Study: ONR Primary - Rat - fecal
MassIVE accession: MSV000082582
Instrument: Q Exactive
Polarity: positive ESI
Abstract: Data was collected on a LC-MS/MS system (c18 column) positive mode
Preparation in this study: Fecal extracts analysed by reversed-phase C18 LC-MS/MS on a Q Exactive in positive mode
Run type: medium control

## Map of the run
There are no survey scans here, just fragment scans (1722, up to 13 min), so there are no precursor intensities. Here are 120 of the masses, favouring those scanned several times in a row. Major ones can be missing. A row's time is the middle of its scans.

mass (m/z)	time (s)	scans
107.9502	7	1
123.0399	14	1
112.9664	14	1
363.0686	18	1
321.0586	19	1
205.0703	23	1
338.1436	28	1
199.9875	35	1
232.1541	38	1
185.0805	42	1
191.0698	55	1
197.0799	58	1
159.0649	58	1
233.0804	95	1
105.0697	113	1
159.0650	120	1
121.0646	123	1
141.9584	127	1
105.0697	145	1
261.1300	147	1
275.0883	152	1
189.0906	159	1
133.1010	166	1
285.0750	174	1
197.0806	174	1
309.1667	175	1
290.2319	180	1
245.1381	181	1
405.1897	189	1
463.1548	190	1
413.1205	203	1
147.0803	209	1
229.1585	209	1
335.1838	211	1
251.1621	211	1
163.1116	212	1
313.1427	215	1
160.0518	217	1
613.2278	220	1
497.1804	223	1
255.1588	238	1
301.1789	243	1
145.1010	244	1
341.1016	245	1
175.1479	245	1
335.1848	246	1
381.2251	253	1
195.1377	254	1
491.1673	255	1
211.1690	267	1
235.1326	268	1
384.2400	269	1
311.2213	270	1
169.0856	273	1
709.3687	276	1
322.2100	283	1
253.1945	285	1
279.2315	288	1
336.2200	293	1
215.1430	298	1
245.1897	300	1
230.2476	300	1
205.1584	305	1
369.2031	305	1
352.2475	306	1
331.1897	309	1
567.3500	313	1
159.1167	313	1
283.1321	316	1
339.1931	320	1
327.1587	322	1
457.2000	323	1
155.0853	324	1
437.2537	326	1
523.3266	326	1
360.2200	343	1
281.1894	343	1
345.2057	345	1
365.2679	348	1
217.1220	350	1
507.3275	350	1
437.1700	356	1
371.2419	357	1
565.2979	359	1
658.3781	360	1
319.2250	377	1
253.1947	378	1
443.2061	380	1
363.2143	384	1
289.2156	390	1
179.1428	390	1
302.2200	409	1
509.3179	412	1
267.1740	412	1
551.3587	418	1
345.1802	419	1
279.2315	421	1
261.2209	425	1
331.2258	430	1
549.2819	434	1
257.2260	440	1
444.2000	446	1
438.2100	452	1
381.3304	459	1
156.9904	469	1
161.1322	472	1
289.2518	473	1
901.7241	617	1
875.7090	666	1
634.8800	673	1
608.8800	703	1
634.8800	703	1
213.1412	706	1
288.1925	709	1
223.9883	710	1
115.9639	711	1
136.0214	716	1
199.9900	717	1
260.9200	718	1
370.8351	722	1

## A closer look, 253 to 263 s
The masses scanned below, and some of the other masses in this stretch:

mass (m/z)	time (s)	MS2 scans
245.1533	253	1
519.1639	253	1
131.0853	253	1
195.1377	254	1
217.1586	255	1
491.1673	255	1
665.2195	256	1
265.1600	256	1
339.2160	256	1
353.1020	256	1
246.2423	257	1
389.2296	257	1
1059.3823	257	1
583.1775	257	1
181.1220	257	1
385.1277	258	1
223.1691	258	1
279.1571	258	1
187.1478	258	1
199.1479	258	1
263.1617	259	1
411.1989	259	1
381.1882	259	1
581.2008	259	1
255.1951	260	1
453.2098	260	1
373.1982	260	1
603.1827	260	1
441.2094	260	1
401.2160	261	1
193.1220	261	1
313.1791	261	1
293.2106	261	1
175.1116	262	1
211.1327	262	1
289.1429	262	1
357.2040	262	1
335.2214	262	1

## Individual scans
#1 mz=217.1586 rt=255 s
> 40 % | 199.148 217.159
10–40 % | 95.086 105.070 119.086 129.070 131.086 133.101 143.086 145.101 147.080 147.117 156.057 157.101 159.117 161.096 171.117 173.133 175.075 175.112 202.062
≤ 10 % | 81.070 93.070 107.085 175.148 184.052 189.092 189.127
Ion formula C15H21O+; adduct and structure open. Estimated probability 1.00.
Peak formulas, by exact mass:
- m/z 81.070 C6H9+
- m/z 93.070 C7H9+
- m/z 95.086 C7H11+
- m/z 105.070 C8H9+
- m/z 107.085 C8H11+
- m/z 119.086 C9H11+
- m/z 129.070 C10H9+
- m/z 131.086 C10H11+
- m/z 133.101 C10H13+
- m/z 143.086 C11H11+
- m/z 145.101 C11H13+
- m/z 147.080 C10H11O+
- m/z 147.117 C11H15+
- m/z 157.101 C12H13+
- m/z 159.117 C12H15+
- m/z 161.096 C11H13O+
- m/z 171.117 C13H15+
- m/z 173.133 C13H17+
- m/z 175.112 C12H15O+
- m/z 175.148 C13H19+
- m/z 189.127 C13H17O+
- m/z 199.148 C15H19+
- m/z 217.159 C15H21O+ (precursor)

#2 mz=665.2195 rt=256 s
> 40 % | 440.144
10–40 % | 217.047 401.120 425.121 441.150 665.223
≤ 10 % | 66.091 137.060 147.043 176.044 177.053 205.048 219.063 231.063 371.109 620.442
C33H38NaO13+; most likely C33H38O13 as [M+Na]+. No structure assigned. Estimated probability 0.98. Class: Furanoid lignans.
Chance of each structure for C33H38O13 [M+Na]+:
- HDPP-syringaresinol, COc1cc(C(=O)C(CO)Oc2c(OC)cc(C3OCC4C(c5cc(OC)c(O)c(OC)c5)OCC34)cc2OC)cc(OC)c1O (in silico) 23%
- not listed 77%
Peak formulas, by exact mass:
- m/z 137.060 C8H9O2+
- m/z 147.043 C9H7O2+
- m/z 217.047 C10H10NaO4+
- m/z 231.063 C11H12NaO4+
- m/z 401.120 C19H22NaO8+
- m/z 425.121 C21H22NaO8+
- m/z 440.144 C22H25NaO8+•
- m/z 665.223 C33H38NaO13+ (precursor)

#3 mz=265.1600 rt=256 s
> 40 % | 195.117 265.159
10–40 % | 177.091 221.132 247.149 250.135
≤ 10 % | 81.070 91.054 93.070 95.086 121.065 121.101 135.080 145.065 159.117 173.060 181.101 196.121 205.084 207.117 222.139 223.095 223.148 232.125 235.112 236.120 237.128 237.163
Precursor loses H2O to 247.149. Small ions: 159.117 C12H15+, 135.080 C9H11O+, 121.101 C9H13+, 121.065 C8H9O+, 95.086 C7H11+, 93.070 C7H9+, 91.054 C7H7+, 81.070 C6H9+. Formula: undetermined. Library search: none.

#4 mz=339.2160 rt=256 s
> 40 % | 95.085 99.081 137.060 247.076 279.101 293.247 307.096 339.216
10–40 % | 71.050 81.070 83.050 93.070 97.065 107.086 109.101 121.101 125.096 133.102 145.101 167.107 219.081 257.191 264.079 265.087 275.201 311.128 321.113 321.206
Ion formula C19H31O5+; adduct and structure open. Estimated probability 0.94.
Peak formulas, by exact mass:
- m/z 71.050 C4H7O+
- m/z 81.070 C6H9+
- m/z 83.050 C5H7O+
- m/z 93.070 C7H9+
- m/z 95.085 C7H11+
- m/z 97.065 C6H9O+
- m/z 99.081 C6H11O+
- m/z 107.086 C8H11+
- m/z 109.101 C8H13+
- m/z 121.101 C9H13+
- m/z 125.096 C8H13O+
- m/z 133.102 C10H13+
- m/z 137.060 C8H9O2+
- m/z 145.101 C11H13+
- m/z 167.107 C10H15O2+
- m/z 257.191 C18H25O+
- m/z 275.201 C18H27O2+
- m/z 321.206 C19H29O4+
- m/z 339.216 C19H31O5+ (precursor)

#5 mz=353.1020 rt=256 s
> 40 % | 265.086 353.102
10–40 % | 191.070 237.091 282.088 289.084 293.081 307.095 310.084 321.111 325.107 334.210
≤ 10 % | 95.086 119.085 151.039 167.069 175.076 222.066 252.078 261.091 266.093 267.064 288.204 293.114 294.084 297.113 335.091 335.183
C20H17O6+; most likely C20H16O6 as [M+H]+. No structure assigned. Estimated probability 0.72.
Peak formulas, by exact mass:
- m/z 119.085 C9H11+
- m/z 151.039 C8H7O3+
- m/z 175.076 C11H11O2+
- m/z 191.070 C11H11O3+
- m/z 237.091 C16H13O2+
- m/z 252.078 C16H12O3+•
- m/z 261.091 C18H13O2+
- m/z 265.086 C17H13O3+
- m/z 266.093 C17H14O3+•
- m/z 282.088 C17H14O4+•
- m/z 293.081 C18H13O4+
- m/z 297.113 C18H17O4+
- m/z 310.084 C18H14O5+•
- m/z 325.107 C19H17O5+
- m/z 335.091 C20H15O5+
- m/z 353.102 C20H17O6+ (precursor)

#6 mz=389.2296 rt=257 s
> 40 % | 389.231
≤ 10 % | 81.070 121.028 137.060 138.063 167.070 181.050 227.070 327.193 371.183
Ion formula probably C21H34NaO5+. Estimated probability 0.51.
Chance of each structure for C21H34O5 [M+Na]+:
- CC(C)CCC(=O)C1(O)C(O)=C(C(=O)CC(C)C)C(=O)C1CCC(C)C 12%
- not listed 88%
Peak formulas, by exact mass:
- m/z 81.070 C6H9+
- m/z 121.028 C7H5O2+
- m/z 137.060 C8H9O2+
- m/z 167.070 C9H11O3+
- m/z 181.050 C9H9O4+
- m/z 327.193 C19H28NaO3+
- m/z 389.231 C21H34NaO5+ (precursor)

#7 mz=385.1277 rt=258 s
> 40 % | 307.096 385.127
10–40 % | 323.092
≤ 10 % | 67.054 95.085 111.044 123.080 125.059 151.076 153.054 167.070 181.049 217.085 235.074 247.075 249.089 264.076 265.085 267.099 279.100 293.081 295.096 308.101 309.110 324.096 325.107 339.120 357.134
Ion formula C21H21O7+; adduct and structure open. Estimated probability 1.00.
Peak formulas, by exact mass:
- m/z 67.054 C5H7+
- m/z 95.085 C7H11+
- m/z 111.044 C6H7O2+
- m/z 123.080 C8H11O+
- m/z 125.059 C7H9O2+
- m/z 151.076 C9H11O2+
- m/z 153.054 C8H9O3+
- m/z 167.070 C9H11O3+
- m/z 181.049 C9H9O4+
- m/z 217.085 C13H13O3+
- m/z 247.075 C17H11O2+
- m/z 265.085 C17H13O3+
- m/z 293.081 C18H13O4+
- m/z 295.096 C18H15O4+
- m/z 307.096 C19H15O4+
- m/z 323.092 C19H15O5+
- m/z 325.107 C19H17O5+
- m/z 357.134 C20H21O6+
- m/z 385.127 C21H21O7+ (precursor)

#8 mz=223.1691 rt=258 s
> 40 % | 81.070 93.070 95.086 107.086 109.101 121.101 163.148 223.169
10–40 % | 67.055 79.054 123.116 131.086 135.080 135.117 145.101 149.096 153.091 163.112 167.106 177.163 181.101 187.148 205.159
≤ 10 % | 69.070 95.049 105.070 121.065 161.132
Ion formula C14H23O2+; adduct and structure open. Estimated probability 1.00.
Peak formulas, by exact mass:
- m/z 67.055 C5H7+
- m/z 69.070 C5H9+
- m/z 79.054 C6H7+
- m/z 81.070 C6H9+
- m/z 93.070 C7H9+
- m/z 95.049 C6H7O+
- m/z 95.086 C7H11+
- m/z 105.070 C8H9+
- m/z 107.086 C8H11+
- m/z 109.101 C8H13+
- m/z 121.065 C8H9O+
- m/z 121.101 C9H13+
- m/z 123.116 C9H15+
- m/z 135.080 C9H11O+
- m/z 135.117 C10H15+
- m/z 145.101 C11H13+
- m/z 149.096 C10H13O+
- m/z 153.091 C9H13O2+
- m/z 161.132 C12H17+
- m/z 163.112 C11H15O+
- m/z 163.148 C12H19+
- m/z 167.106 C10H15O2+
- m/z 177.163 C13H21+
- m/z 187.148 C14H19+
- m/z 205.159 C14H21O+
- m/z 223.169 C14H23O2+ (precursor)

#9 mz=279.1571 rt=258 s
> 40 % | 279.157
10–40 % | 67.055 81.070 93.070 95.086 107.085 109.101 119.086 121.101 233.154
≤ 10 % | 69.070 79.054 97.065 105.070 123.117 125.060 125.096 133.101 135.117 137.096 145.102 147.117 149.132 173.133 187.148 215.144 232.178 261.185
Ion formula probably C14H24NaO4+. Estimated probability 0.59.
Peak formulas, by exact mass:
- m/z 67.055 C5H7+
- m/z 69.070 C5H9+
- m/z 79.054 C6H7+
- m/z 81.070 C6H9+
- m/z 93.070 C7H9+
- m/z 95.086 C7H11+
- m/z 97.065 C6H9O+
- m/z 105.070 C8H9+
- m/z 107.085 C8H11+
- m/z 109.101 C8H13+
- m/z 119.086 C9H11+
- m/z 121.101 C9H13+
- m/z 123.117 C9H15+
- m/z 125.060 C7H9O2+
- m/z 125.096 C8H13O+
- m/z 133.101 C10H13+
- m/z 135.117 C10H15+
- m/z 137.096 C9H13O+
- m/z 145.102 C11H13+
- m/z 147.117 C11H15+
- m/z 149.132 C11H17+
- m/z 173.133 C13H17+
- m/z 187.148 C14H19+
- m/z 279.157 C14H24NaO4+ (precursor)

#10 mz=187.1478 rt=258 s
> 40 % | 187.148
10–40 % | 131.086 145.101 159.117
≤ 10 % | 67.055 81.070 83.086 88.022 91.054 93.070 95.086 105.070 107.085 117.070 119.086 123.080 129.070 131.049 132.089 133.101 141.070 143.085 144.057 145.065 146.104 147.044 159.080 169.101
Ion formula C14H19+; adduct and structure open. Estimated probability 0.99.
Peak formulas, by exact mass:
- m/z 67.055 C5H7+
- m/z 81.070 C6H9+
- m/z 91.054 C7H7+
- m/z 93.070 C7H9+
- m/z 95.086 C7H11+
- m/z 105.070 C8H9+
- m/z 107.085 C8H11+
- m/z 117.070 C9H9+
- m/z 119.086 C9H11+
- m/z 129.070 C10H9+
- m/z 131.086 C10H11+
- m/z 143.085 C11H11+
- m/z 145.101 C11H13+
- m/z 159.117 C12H15+
- m/z 187.148 C14H19+ (precursor)

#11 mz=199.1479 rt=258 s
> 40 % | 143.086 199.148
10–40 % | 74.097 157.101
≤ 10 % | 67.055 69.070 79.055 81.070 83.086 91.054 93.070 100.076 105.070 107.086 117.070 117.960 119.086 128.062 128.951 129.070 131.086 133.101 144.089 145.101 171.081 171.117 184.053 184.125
Ion formula C15H19+; adduct and structure open. Estimated probability 1.00.
Peak formulas, by exact mass:
- m/z 69.070 C5H9+
- m/z 79.055 C6H7+
- m/z 91.054 C7H7+
- m/z 105.070 C8H9+
- m/z 107.086 C8H11+
- m/z 117.070 C9H9+
- m/z 119.086 C9H11+
- m/z 129.070 C10H9+
- m/z 131.086 C10H11+
- m/z 133.101 C10H13+
- m/z 143.086 C11H11+
- m/z 145.101 C11H13+
- m/z 157.101 C12H13+
- m/z 171.117 C13H15+
- m/z 199.148 C15H19+ (precursor)

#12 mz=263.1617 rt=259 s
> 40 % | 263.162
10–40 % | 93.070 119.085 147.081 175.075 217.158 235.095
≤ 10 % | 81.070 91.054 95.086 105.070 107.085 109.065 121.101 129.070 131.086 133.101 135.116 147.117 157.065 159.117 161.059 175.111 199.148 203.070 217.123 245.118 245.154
Small ions: 135.116 C10H15+, 121.101 C9H13+, 109.065 C7H9O+, 107.085 C8H11+, 95.086 C7H11+, 93.070 C7H9+, 81.070 C6H9+. Formula: undetermined. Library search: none.

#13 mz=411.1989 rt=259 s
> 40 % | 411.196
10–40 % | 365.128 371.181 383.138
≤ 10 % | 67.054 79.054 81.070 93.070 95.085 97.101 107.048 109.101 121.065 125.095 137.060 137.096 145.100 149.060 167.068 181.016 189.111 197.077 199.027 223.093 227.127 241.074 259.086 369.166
Small ions: 137.096 C9H13O+, 121.065 C8H9O+, 109.101 C8H13+, 97.101 C7H13+, 95.085 C7H11+, 93.070 C7H9+, 81.070 C6H9+, 79.054 C6H7+, 67.054 C5H7+. Formula: undetermined. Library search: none.

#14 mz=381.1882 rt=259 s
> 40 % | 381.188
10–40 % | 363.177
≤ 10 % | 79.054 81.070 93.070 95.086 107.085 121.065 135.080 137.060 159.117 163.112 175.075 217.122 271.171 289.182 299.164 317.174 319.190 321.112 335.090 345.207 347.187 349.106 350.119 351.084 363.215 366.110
Ion formula probably C18H30NaO7+. Estimated probability 0.68.
Peak formulas, by exact mass:
- m/z 79.054 C6H7+
- m/z 81.070 C6H9+
- m/z 93.070 C7H9+
- m/z 95.086 C7H11+
- m/z 107.085 C8H11+
- m/z 121.065 C8H9O+
- m/z 135.080 C9H11O+
- m/z 137.060 C8H9O2+
- m/z 159.117 C12H15+
- m/z 163.112 C11H15O+
- m/z 175.075 C11H11O2+
- m/z 363.177 C18H28NaO6+
- m/z 381.188 C18H30NaO7+ (precursor)

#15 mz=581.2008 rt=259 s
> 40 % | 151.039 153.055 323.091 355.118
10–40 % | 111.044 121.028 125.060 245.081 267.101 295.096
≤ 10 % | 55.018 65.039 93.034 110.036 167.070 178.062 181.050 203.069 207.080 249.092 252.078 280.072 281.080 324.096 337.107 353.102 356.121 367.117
Ion formula probably C31H33O11+. Estimated probability 0.79.
Peak formulas, by exact mass:
- m/z 55.018 C3H3O+
- m/z 65.039 C5H5+
- m/z 93.034 C6H5O+
- m/z 111.044 C6H7O2+
- m/z 121.028 C7H5O2+
- m/z 125.060 C7H9O2+
- m/z 151.039 C8H7O3+
- m/z 153.055 C8H9O3+
- m/z 167.070 C9H11O3+
- m/z 203.069 C12H11O3+
- m/z 245.081 C14H13O4+
- m/z 249.092 C17H13O2+
- m/z 267.101 C17H15O3+
- m/z 281.080 C17H13O4+
- m/z 295.096 C18H15O4+
- m/z 323.091 C19H15O5+
- m/z 337.107 C20H17O5+
- m/z 353.102 C20H17O6+
- m/z 355.118 C20H19O6+
- m/z 367.117 C21H19O6+

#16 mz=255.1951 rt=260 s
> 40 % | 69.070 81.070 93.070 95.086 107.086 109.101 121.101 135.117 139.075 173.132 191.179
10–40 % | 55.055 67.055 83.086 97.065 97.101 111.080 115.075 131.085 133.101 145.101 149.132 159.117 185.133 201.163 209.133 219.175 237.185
Ion formula C15H27O3+; adduct and structure open. Estimated probability 1.00.
Peak formulas, by exact mass:
- m/z 55.055 C4H7+
- m/z 67.055 C5H7+
- m/z 69.070 C5H9+
- m/z 81.070 C6H9+
- m/z 83.086 C6H11+
- m/z 93.070 C7H9+
- m/z 95.086 C7H11+
- m/z 97.065 C6H9O+
- m/z 97.101 C7H13+
- m/z 107.086 C8H11+
- m/z 109.101 C8H13+
- m/z 111.080 C7H11O+
- m/z 115.075 C6H11O2+
- m/z 121.101 C9H13+
- m/z 131.085 C10H11+
- m/z 133.101 C10H13+
- m/z 135.117 C10H15+
- m/z 139.075 C8H11O2+
- m/z 149.132 C11H17+
- m/z 159.117 C12H15+
- m/z 173.132 C13H17+
- m/z 185.133 C14H17+
- m/z 191.179 C14H23+
- m/z 201.163 C15H21+
- m/z 219.175 C15H23O+
- m/z 237.185 C15H25O2+

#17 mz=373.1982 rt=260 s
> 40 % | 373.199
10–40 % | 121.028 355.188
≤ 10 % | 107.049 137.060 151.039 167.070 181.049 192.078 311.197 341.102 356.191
C20H30NaO5+; most likely C20H30O5 as [M+Na]+. No structure assigned. Estimated probability 0.95.
Peak formulas, by exact mass:
- m/z 107.049 C7H7O+
- m/z 121.028 C7H5O2+
- m/z 137.060 C8H9O2+
- m/z 151.039 C8H7O3+
- m/z 167.070 C9H11O3+
- m/z 181.049 C9H9O4+
- m/z 311.197 C19H28NaO2+
- m/z 355.188 C20H28NaO4+
- m/z 373.199 C20H30NaO5+ (precursor)

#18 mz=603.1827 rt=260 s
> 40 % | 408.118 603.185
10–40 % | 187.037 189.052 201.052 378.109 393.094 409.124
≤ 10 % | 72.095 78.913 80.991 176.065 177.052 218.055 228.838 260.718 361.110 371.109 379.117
C31H32NaO11+; most likely C31H32O11 as [M+Na]+. No structure assigned. Estimated probability 0.98. Class: 2-arylbenzofuran flavonoids.
Chance of each structure for C31H32O11 [M+Na]+:
- COc1cc(C(=O)C(CO)Oc2c(OC)cc(C3Oc4c(OC)cc(C=CC=O)cc4C3CO)cc2OC)ccc1O (in silico) 16%
- not listed 84%
Peak formulas, by exact mass:
- m/z 177.052 C8H10NaO3+
- m/z 187.037 C9H8NaO3+
- m/z 189.052 C9H10NaO3+
- m/z 201.052 C10H10NaO3+
- m/z 378.109 C22H18O6+•
- m/z 393.094 C20H18NaO7+
- m/z 408.118 C21H21NaO7+•
- m/z 603.185 C31H32NaO11+ (precursor)

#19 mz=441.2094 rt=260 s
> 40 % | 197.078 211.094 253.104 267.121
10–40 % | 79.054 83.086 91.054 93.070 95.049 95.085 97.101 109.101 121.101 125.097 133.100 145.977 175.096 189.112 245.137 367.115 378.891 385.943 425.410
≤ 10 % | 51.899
Small ions: 125.097 C8H13O+, 121.101 C9H13+, 109.101 C8H13+, 97.101 C7H13+, 95.085 C7H11+, 95.049 C6H7O+, 93.070 C7H9+, 91.054 C7H7+, 83.086 C6H11+, 79.054 C6H7+. Formula: undetermined. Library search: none.

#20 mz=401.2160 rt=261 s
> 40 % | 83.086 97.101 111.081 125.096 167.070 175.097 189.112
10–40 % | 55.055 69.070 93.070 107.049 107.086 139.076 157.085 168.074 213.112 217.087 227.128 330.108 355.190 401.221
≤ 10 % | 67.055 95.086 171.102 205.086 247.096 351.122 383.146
Ion formula probably C20H33O8+. Estimated probability 0.70.
Peak formulas, by exact mass:
- m/z 55.055 C4H7+
- m/z 67.055 C5H7+
- m/z 69.070 C5H9+
- m/z 83.086 C6H11+
- m/z 93.070 C7H9+
- m/z 95.086 C7H11+
- m/z 97.101 C7H13+
- m/z 107.049 C7H7O+
- m/z 107.086 C8H11+
- m/z 111.081 C7H11O+
- m/z 125.096 C8H13O+
- m/z 139.076 C8H11O2+
- m/z 157.085 C8H13O3+
- m/z 167.070 C9H11O3+
- m/z 171.102 C9H15O3+
- m/z 175.097 C8H15O4+
- m/z 189.112 C9H17O4+
- m/z 205.086 C12H13O3+
- m/z 213.112 C11H17O4+
- m/z 217.087 C13H13O3+
- m/z 227.128 C12H19O4+
- m/z 401.221 C20H33O8+ (precursor)

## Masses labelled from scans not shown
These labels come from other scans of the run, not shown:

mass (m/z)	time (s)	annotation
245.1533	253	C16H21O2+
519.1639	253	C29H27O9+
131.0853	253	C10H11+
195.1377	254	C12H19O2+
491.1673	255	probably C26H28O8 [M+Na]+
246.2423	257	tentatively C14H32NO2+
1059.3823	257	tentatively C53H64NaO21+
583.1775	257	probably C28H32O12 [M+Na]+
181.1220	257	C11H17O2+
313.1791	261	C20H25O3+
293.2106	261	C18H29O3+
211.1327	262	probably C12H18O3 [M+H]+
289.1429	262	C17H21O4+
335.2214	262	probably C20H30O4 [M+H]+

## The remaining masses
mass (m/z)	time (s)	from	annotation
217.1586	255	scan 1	C15H21O+
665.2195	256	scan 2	probably C33H38O13 [M+Na]+
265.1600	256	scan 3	unlabelled
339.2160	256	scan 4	C19H31O5+
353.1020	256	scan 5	probably C20H16O6 [M+H]+
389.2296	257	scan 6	tentatively C21H34NaO5+
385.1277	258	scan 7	C21H21O7+
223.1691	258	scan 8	C14H23O2+
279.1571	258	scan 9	tentatively C14H24NaO4+
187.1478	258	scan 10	C14H19+
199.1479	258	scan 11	C15H19+
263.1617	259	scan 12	unlabelled
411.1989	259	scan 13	unlabelled
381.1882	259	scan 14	tentatively C18H30NaO7+
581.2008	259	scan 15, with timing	probably [M+H]+ of the molecule that gives 603.1827 (C31H32O11)
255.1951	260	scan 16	C15H27O3+
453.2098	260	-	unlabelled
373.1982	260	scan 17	probably C20H30O5 [M+Na]+
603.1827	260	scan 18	probably C31H32O11 [M+Na]+
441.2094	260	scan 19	unlabelled
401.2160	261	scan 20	tentatively C20H33O8+
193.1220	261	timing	probably [M+H-H2O]+ of the molecule that gives 211.1327 (C12H18O3)
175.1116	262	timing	probably [M+H-2H2O]+ of the molecule that gives 211.1327 (C12H18O3)
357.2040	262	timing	probably [M+Na]+ of the molecule that gives 335.2214 (C20H30O4)

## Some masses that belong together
- At 260 s, 2 masses probably come from one molecule, C31H32O11: 603.1827 [M+Na]+ and 581.2008 [M+H]+.
- At 262 s, 3 masses probably come from one molecule, C12H18O3: 211.1327 [M+H]+, 193.1220 [M+H-H2O]+ and 175.1116 [M+H-2H2O]+.
- At 262 s, 2 masses probably come from one molecule, C20H30O4: 335.2214 [M+H]+ and 357.2040 [M+Na]+.